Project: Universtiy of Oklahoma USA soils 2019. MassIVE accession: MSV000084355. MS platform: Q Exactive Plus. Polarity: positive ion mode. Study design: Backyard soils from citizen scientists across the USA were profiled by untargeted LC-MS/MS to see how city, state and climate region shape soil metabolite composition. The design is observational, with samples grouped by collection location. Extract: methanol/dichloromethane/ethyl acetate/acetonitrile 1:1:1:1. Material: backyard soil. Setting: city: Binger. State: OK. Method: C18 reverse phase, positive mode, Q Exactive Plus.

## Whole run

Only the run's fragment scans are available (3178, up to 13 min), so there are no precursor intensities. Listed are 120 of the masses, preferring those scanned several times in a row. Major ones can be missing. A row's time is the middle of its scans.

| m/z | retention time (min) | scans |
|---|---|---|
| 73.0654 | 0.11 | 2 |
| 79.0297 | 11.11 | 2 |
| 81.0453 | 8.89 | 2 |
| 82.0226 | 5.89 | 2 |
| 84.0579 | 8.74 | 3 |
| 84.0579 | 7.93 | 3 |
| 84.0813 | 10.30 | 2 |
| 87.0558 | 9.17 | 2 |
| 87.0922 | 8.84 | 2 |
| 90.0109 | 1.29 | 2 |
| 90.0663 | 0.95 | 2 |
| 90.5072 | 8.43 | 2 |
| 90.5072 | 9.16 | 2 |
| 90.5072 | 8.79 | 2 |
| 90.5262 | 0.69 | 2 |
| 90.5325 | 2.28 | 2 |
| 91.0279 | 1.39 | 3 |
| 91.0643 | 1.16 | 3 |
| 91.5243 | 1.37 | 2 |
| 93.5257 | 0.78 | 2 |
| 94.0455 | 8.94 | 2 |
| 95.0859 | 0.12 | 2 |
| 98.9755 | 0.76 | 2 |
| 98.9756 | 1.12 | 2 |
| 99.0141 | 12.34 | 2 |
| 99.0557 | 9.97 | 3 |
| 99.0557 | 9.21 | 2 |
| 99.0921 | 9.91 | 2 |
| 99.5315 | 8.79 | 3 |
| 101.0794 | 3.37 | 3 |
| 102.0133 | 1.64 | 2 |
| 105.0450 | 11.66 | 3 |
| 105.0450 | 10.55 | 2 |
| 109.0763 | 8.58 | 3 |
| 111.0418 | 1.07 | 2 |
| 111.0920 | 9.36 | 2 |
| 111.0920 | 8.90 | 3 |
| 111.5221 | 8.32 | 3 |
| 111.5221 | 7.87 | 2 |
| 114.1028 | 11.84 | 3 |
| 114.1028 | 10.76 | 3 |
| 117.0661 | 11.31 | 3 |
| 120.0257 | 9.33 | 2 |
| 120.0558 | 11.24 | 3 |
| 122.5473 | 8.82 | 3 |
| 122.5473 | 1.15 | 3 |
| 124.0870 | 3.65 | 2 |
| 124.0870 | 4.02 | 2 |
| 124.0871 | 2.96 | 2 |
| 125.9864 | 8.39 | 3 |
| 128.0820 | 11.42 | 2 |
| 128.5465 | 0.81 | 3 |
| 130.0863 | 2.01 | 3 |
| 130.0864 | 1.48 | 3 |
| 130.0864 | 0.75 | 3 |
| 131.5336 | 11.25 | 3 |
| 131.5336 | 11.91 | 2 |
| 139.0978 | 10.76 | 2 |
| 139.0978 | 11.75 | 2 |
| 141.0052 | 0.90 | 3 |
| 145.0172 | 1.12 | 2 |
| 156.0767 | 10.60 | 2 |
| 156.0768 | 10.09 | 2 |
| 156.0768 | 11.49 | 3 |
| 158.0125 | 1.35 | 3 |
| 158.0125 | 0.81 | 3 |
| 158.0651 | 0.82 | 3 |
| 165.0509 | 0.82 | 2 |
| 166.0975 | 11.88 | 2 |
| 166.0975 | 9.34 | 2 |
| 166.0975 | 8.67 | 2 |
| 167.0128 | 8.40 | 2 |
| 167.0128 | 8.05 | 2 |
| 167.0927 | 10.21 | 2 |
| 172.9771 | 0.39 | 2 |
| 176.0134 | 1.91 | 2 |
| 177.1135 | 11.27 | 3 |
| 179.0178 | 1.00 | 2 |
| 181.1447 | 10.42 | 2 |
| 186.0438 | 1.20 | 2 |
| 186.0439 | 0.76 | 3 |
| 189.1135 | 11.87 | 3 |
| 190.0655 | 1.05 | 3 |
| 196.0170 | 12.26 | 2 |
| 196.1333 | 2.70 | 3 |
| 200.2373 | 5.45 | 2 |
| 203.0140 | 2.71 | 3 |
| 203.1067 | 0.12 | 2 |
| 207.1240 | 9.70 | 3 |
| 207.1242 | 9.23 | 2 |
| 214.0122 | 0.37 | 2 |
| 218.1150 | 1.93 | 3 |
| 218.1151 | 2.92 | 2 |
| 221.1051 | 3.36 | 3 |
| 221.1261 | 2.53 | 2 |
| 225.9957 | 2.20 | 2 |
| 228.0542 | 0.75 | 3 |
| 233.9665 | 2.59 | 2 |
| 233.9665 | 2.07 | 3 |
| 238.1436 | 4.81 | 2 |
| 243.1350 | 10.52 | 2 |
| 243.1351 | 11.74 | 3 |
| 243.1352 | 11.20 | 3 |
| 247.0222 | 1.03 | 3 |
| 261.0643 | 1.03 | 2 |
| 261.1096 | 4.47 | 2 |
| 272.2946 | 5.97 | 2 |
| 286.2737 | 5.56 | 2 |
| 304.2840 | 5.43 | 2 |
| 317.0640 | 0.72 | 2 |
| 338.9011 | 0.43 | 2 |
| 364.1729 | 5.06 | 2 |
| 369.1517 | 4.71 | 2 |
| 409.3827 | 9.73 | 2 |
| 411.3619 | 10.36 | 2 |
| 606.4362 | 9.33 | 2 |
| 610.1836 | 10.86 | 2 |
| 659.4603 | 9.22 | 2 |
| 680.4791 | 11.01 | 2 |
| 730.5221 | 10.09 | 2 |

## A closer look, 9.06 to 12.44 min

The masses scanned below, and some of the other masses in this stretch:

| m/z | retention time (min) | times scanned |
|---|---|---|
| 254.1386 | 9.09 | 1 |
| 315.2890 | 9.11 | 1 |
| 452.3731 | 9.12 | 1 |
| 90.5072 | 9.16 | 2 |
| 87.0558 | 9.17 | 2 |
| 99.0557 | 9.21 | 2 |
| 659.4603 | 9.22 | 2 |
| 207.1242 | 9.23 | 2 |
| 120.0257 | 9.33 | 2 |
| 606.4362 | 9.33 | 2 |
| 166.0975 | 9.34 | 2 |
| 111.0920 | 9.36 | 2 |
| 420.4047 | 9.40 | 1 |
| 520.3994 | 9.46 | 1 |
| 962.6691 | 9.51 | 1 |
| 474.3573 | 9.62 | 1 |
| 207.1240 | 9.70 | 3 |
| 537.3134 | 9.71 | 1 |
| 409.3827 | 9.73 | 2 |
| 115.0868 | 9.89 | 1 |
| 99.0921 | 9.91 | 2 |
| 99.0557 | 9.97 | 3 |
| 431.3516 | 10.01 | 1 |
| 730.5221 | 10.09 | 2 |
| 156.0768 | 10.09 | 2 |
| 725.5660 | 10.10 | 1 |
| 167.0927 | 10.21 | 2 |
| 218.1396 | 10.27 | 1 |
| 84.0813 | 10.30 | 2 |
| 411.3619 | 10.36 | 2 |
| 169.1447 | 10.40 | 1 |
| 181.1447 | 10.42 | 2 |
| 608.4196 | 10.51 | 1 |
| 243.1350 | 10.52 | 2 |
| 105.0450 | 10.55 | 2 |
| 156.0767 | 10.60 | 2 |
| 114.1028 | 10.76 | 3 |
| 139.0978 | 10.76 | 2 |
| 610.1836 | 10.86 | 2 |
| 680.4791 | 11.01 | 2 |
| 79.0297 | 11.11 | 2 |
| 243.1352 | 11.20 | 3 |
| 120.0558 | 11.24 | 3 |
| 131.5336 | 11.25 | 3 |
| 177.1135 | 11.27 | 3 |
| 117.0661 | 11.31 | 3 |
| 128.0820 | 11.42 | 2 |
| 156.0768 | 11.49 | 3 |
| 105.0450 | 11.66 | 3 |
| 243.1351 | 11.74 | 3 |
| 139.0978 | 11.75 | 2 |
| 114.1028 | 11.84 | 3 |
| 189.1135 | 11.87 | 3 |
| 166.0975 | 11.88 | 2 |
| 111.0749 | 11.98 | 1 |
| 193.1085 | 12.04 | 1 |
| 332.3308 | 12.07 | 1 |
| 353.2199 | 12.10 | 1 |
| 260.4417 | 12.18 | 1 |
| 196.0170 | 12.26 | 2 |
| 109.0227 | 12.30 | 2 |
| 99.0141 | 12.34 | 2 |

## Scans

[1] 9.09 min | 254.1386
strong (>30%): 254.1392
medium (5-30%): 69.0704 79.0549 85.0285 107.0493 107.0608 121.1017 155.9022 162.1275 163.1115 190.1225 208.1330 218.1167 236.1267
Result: Ion formula C13H20NO4+; adduct and structure open. Estimated probability 0.99.
Annotated peaks: 69.0704 C5H9+ | 79.0549 C6H7+ | 85.0285 C4H5O2+ | 107.0493 C7H7O+ | 121.1017 C9H13+ | 162.1275 C11H16N+ | 163.1115 C11H15O+ | 190.1225 C12H16NO+ | 208.1330 C12H18NO2+ | 218.1167 C13H16NO2+ | 254.1392 precursor

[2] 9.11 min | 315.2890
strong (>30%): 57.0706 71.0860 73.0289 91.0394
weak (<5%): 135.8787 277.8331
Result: Ion C19H39O3+, likely [M+H]+ of C19H38O3; structure open. Estimated probability 0.98.
Ranked candidates for C19H38O3 [M+H]+: 0.21 hexadecyl 3-hydroxypropanoate, CCCCCCCCCCCCCCCCOC(=O)CCO | 0.06 hexadecyl 2-hydroxypropanoate, CCCCCCCCCCCCCCCCOC(=O)C(C)O | 0.73 none of these
Annotated peaks: 57.0706 C4H9+ | 71.0860 C5H11+ | 73.0289 C3H5O2+ | 91.0394 C3H7O3+

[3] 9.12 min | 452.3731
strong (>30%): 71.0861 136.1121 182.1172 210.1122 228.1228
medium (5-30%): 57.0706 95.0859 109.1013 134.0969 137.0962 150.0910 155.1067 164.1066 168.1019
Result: Best ion formula, uncertain: C27H50NO4+. Estimated probability 0.76.
Annotated peaks: 57.0706 C4H9+ | 71.0861 C5H11+ | 95.0859 C7H11+ | 109.1013 C8H13+ | 134.0969 C9H12N+ | 136.1121 C9H14N+ | 137.0962 C9H13O+ | 150.0910 C9H12NO+ | 155.1067 C9H15O2+ | 164.1066 C10H14NO+ | 168.1019 C9H14NO2+ | 182.1172 C10H16NO2+ | 210.1122 C11H16NO3+ | 228.1228 C11H18NO4+

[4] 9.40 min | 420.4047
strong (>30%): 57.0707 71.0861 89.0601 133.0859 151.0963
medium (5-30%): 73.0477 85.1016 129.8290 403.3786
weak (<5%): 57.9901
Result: Ion C24H54NO4+, likely [M+NH4]+ of C24H50O4; structure open. Estimated probability 0.98. Likely class: Organooxygen compounds.
Ranked candidates for C24H50O4 [M+NH4]+: 0.46 2-[2-(2-octadecoxyethoxy)ethoxy]ethanol, CCCCCCCCCCCCCCCCCCOCCOCCOCCO | 0.06 CC(C)CCCCCCCCCCCCCCCOCCOCCOCCO (in silico) | 0.48 none of these
Annotated peaks: 57.0707 C4H9+ | 71.0861 C5H11+ | 85.1016 C6H13+ | 151.0963 C6H15O4+ | 403.3786 C24H51O4+

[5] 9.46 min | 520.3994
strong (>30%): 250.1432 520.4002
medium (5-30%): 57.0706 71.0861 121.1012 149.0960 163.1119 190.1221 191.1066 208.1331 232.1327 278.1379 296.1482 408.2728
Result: Best ion formula, uncertain: C31H54NO5+. Estimated probability 0.53.
Annotated peaks: 57.0706 C4H9+ | 71.0861 C5H11+ | 121.1012 C9H13+ | 149.0960 C10H13O+ | 163.1119 C11H15O+ | 190.1221 C12H16NO+ | 191.1066 C12H15O2+ | 208.1331 C12H18NO2+ | 232.1327 C14H18NO2+ | 250.1432 C14H20NO3+ | 278.1379 C15H20NO4+ | 296.1482 C15H22NO5+ | 408.2728 C23H38NO5+ | 520.4002 precursor

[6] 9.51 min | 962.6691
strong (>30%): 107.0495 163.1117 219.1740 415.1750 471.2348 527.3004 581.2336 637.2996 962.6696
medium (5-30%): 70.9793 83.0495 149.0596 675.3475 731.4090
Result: Low-mass fragments fit 107.0495 C7H7O+, 83.0495 C5H7O+.

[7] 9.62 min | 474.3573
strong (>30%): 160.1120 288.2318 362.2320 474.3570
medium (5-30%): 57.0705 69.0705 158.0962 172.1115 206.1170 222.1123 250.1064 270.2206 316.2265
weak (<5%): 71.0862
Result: Ion formula C29H48NO4+; adduct and structure open. Estimated probability 0.97.
Annotated peaks: 57.0705 C4H9+ | 69.0705 C5H9+ | 71.0862 C5H11+ | 158.0962 C11H12N+ | 160.1120 C11H14N+ | 172.1115 C12H14N+ | 206.1170 C12H16NO2+ | 222.1123 C12H16NO3+ | 250.1064 C13H16NO4+ | 270.2206 C19H28N+ | 288.2318 C19H30NO+ | 316.2265 C20H30NO2+ | 362.2320 C21H32NO4+ | 474.3570 precursor

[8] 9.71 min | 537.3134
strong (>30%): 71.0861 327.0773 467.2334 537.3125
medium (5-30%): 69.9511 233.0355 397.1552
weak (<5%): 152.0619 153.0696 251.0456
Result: Tentatively tris[4-(2-methylbutan-2-yl)phenyl] phosphate, CCC(C)(C)c1ccc(OP(=O)(Oc2ccc(C(C)(C)CC)cc2)Oc2ccc(C(C)(C)CC)cc2)cc1 or a related isomer (C33H45O4P, [M+H]+). Estimated probability 0.51.
Ranked candidates for C33H45O4P [M+H]+: 0.39 tris[4-(2-methylbutan-2-yl)phenyl] phosphate, CCC(C)(C)c1ccc(OP(=O)(Oc2ccc(C(C)(C)CC)cc2)Oc2ccc(C(C)(C)CC)cc2)cc1 | 0.14 tris[2-(2-methylbutan-2-yl)phenyl] phosphate, CCC(C)(C)c1ccccc1OP(=O)(Oc1ccccc1C(C)(C)CC)Oc1ccccc1C(C)(C)CC | 0.47 none of these
Annotated peaks: 71.0861 C5H11+ | 153.0696 C12H9+ | 233.0355 C12H10O3P+ | 327.0773 C18H16O4P+ | 397.1552 C23H26O4P+ | 467.2334 C28H36O4P+ | 537.3125 precursor

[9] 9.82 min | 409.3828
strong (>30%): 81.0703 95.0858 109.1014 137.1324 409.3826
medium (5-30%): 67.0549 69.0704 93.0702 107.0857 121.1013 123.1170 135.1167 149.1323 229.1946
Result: Ion formula C30H49+; adduct and structure open. Estimated probability 1.00.
Annotated peaks: 67.0549 C5H7+ | 69.0704 C5H9+ | 81.0703 C6H9+ | 93.0702 C7H9+ | 95.0858 C7H11+ | 107.0857 C8H11+ | 109.1014 C8H13+ | 121.1013 C9H13+ | 123.1170 C9H15+ | 135.1167 C10H15+ | 137.1324 C10H17+ | 149.1323 C11H17+ | 229.1946 C17H25+ | 409.3826 precursor

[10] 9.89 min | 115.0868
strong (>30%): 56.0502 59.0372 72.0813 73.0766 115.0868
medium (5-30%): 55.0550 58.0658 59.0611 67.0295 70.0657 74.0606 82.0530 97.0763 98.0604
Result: Ion C5H11N2O+, likely [M+H]+ of C5H10N2O; structure open. Estimated probability 0.90.
Annotated peaks: 55.0550 C4H7+ | 56.0502 C3H6N+ | 58.0658 C3H8N+ | 59.0611 C2H7N2+ | 67.0295 C3H3N2+ | 70.0657 C4H8N+ | 72.0813 C4H10N+ | 73.0766 C3H9N2+ | 74.0606 C3H8NO+ | 97.0763 C5H9N2+ | 98.0604 C5H8NO+ | 115.0868 precursor

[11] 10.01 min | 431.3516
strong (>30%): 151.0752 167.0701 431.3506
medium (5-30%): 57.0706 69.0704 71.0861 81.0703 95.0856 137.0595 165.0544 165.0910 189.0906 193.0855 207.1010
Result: Ion formula C28H47O3+; adduct and structure open. Estimated probability 0.99. Likely class: Prenol lipids.
Annotated peaks: 57.0706 C4H9+ | 69.0704 C5H9+ | 71.0861 C5H11+ | 81.0703 C6H9+ | 95.0856 C7H11+ | 137.0595 C8H9O2+ | 151.0752 C9H11O2+ | 165.0544 C9H9O3+ | 165.0910 C10H13O2+ | 167.0701 C9H11O3+ | 189.0906 C12H13O2+ | 193.0855 C11H13O3+ | 207.1010 C12H15O3+ | 431.3506 precursor

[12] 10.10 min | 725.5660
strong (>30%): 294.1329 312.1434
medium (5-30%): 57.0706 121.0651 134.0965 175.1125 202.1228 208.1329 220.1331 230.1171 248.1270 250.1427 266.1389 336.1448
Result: Low-mass fragments fit 134.0965 C9H12N+, 121.0651 C8H9O+, 57.0706 C4H9+. Candidate ion formulas, none certain: C41H77N2O8+ 0.21.

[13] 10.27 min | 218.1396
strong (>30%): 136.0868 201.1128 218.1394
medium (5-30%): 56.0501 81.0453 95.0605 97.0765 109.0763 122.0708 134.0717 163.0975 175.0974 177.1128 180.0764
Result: Ion formula C11H16N5+; adduct and structure open. Estimated probability 0.98.
Annotated peaks: 56.0501 C3H6N+ | 81.0453 C4H5N2+ | 95.0605 C5H7N2+ | 97.0765 C5H9N2+ | 109.0763 C6H9N2+ | 122.0708 C6H8N3+ | 134.0717 C7H8N3+ | 136.0868 C7H10N3+ | 163.0975 C8H11N4+ | 175.0974 C9H11N4+ | 201.1128 C11H13N4+ | 218.1394 precursor

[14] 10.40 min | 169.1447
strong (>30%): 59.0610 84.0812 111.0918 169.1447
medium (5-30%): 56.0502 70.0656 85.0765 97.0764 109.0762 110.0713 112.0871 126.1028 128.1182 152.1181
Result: Ion formula C8H17N4+; adduct and structure open. Estimated probability 0.98.
Annotated peaks: 56.0502 C3H6N+ | 59.0610 C2H7N2+ | 70.0656 C4H8N+ | 84.0812 C5H10N+ | 85.0765 C4H9N2+ | 97.0764 C5H9N2+ | 109.0762 C6H9N2+ | 110.0713 C5H8N3+ | 111.0918 C6H11N2+ | 112.0871 C5H10N3+ | 126.1028 C6H12N3+ | 128.1182 C6H14N3+ | 152.1181 C8H14N3+ | 169.1447 precursor

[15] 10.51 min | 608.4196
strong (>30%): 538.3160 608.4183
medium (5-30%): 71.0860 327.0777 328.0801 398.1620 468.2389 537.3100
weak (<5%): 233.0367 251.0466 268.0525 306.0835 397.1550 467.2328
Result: Best ion formula, uncertain: C36H60NNaO3P+. Another ion of the same compound would help confirm this.

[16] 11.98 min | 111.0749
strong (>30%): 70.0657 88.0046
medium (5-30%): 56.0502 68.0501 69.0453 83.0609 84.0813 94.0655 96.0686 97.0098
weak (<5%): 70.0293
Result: No annotation.

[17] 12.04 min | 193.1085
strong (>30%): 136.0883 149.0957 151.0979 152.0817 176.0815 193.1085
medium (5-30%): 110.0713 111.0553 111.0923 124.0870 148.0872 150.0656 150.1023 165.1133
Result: Best ion formula, uncertain: C9H13N4O+. Estimated probability 0.89.
Annotated peaks: 110.0713 C5H8N3+ | 111.0553 C5H7N2O+ | 111.0923 C6H11N2+ | 124.0870 C6H10N3+ | 148.0872 C8H10N3+ | 149.0957 C8H11N3+• | 150.0656 C7H8N3O+ | 150.1023 C8H12N3+ | 151.0979 C7H11N4+ | 152.0817 C7H10N3O+ | 165.1133 C8H13N4+ | 176.0815 C9H10N3O+ | 193.1085 precursor

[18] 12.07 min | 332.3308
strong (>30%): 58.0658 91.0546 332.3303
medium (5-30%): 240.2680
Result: Ion formula C23H42N+; adduct and structure open. Estimated probability 1.00.
Annotated peaks: 58.0658 C3H8N+ | 91.0546 C7H7+ | 240.2680 C16H34N+ | 332.3303 precursor

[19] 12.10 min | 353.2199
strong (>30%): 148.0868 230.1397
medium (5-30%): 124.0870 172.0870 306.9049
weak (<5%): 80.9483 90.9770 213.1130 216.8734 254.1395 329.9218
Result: Best ion formula, uncertain: C18H25N8+. Another ion of the same compound would help confirm this. Estimated probability 0.62.
Annotated peaks: 124.0870 C6H10N3+ | 148.0868 C8H10N3+ | 172.0870 C10H10N3+ | 230.1397 C12H16N5+ | 254.1395 C14H16N5+

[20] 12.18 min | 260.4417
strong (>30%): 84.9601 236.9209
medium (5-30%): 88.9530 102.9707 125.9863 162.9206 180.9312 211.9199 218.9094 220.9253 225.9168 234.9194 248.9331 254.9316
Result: Reads as inorganic or metal-containing ion. Estimated probability 0.80.

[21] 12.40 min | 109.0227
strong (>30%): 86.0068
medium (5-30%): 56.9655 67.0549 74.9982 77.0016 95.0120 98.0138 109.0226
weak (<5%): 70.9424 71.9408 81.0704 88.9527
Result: No annotation.

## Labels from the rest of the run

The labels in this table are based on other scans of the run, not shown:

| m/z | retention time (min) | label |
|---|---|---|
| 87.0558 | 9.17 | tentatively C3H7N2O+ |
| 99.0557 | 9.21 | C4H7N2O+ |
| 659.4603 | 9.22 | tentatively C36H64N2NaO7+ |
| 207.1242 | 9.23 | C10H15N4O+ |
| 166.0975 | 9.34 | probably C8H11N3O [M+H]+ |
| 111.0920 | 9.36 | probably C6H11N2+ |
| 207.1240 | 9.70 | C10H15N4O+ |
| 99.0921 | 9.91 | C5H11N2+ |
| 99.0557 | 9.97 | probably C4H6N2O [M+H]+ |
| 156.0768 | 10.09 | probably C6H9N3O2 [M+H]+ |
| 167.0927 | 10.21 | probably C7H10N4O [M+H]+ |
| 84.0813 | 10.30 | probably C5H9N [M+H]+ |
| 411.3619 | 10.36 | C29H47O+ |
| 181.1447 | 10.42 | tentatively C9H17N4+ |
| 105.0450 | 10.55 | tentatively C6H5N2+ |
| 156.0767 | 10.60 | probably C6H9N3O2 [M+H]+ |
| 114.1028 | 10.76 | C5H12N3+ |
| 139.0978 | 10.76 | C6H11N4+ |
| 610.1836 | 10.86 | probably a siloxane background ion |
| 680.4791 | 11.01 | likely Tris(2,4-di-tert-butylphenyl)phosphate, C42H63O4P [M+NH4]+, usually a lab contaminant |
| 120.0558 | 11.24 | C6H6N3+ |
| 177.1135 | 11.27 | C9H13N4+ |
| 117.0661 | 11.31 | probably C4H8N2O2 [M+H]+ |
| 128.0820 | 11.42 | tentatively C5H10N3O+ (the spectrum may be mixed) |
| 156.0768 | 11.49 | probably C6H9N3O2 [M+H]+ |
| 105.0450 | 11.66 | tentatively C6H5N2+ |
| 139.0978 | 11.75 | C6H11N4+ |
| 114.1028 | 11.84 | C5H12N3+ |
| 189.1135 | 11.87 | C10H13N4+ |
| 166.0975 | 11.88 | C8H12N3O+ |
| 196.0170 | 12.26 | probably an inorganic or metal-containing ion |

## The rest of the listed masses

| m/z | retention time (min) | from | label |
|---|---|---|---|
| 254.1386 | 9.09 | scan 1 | C13H20NO4+ |
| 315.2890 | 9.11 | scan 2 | probably C19H38O3 [M+H]+ |
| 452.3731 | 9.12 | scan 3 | tentatively C27H50NO4+ |
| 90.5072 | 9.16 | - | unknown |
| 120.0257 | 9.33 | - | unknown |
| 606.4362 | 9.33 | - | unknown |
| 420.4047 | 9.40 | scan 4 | probably C24H50O4 [M+NH4]+ |
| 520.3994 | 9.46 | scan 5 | tentatively C31H54NO5+ |
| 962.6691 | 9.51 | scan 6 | unknown |
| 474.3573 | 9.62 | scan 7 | C29H48NO4+ |
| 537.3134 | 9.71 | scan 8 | tentatively tris[4-(2-methylbutan-2-yl)phenyl] phosphate or an isomer, C33H45O4P [M+H]+, usually a lab contaminant |
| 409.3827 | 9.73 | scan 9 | C30H49+ |
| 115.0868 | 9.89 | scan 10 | probably C5H10N2O [M+H]+ |
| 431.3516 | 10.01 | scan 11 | C28H47O3+ |
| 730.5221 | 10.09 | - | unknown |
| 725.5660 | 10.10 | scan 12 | unknown |
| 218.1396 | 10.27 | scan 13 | C11H16N5+ |
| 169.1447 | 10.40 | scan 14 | C8H17N4+ |
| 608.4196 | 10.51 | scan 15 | tentatively C36H60NNaO3P+ |
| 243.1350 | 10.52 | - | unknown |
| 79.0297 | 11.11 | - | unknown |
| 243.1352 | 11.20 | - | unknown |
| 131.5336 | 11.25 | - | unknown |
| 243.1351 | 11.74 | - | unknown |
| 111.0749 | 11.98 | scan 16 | unknown |
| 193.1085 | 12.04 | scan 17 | tentatively C9H13N4O+ |
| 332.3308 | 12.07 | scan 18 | C23H42N+ |
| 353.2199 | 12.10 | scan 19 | tentatively C18H25N8+ |
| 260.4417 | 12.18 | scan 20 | probably an inorganic or metal-containing ion |
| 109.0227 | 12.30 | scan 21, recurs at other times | unknown (perhaps background, or a peak's tail) |
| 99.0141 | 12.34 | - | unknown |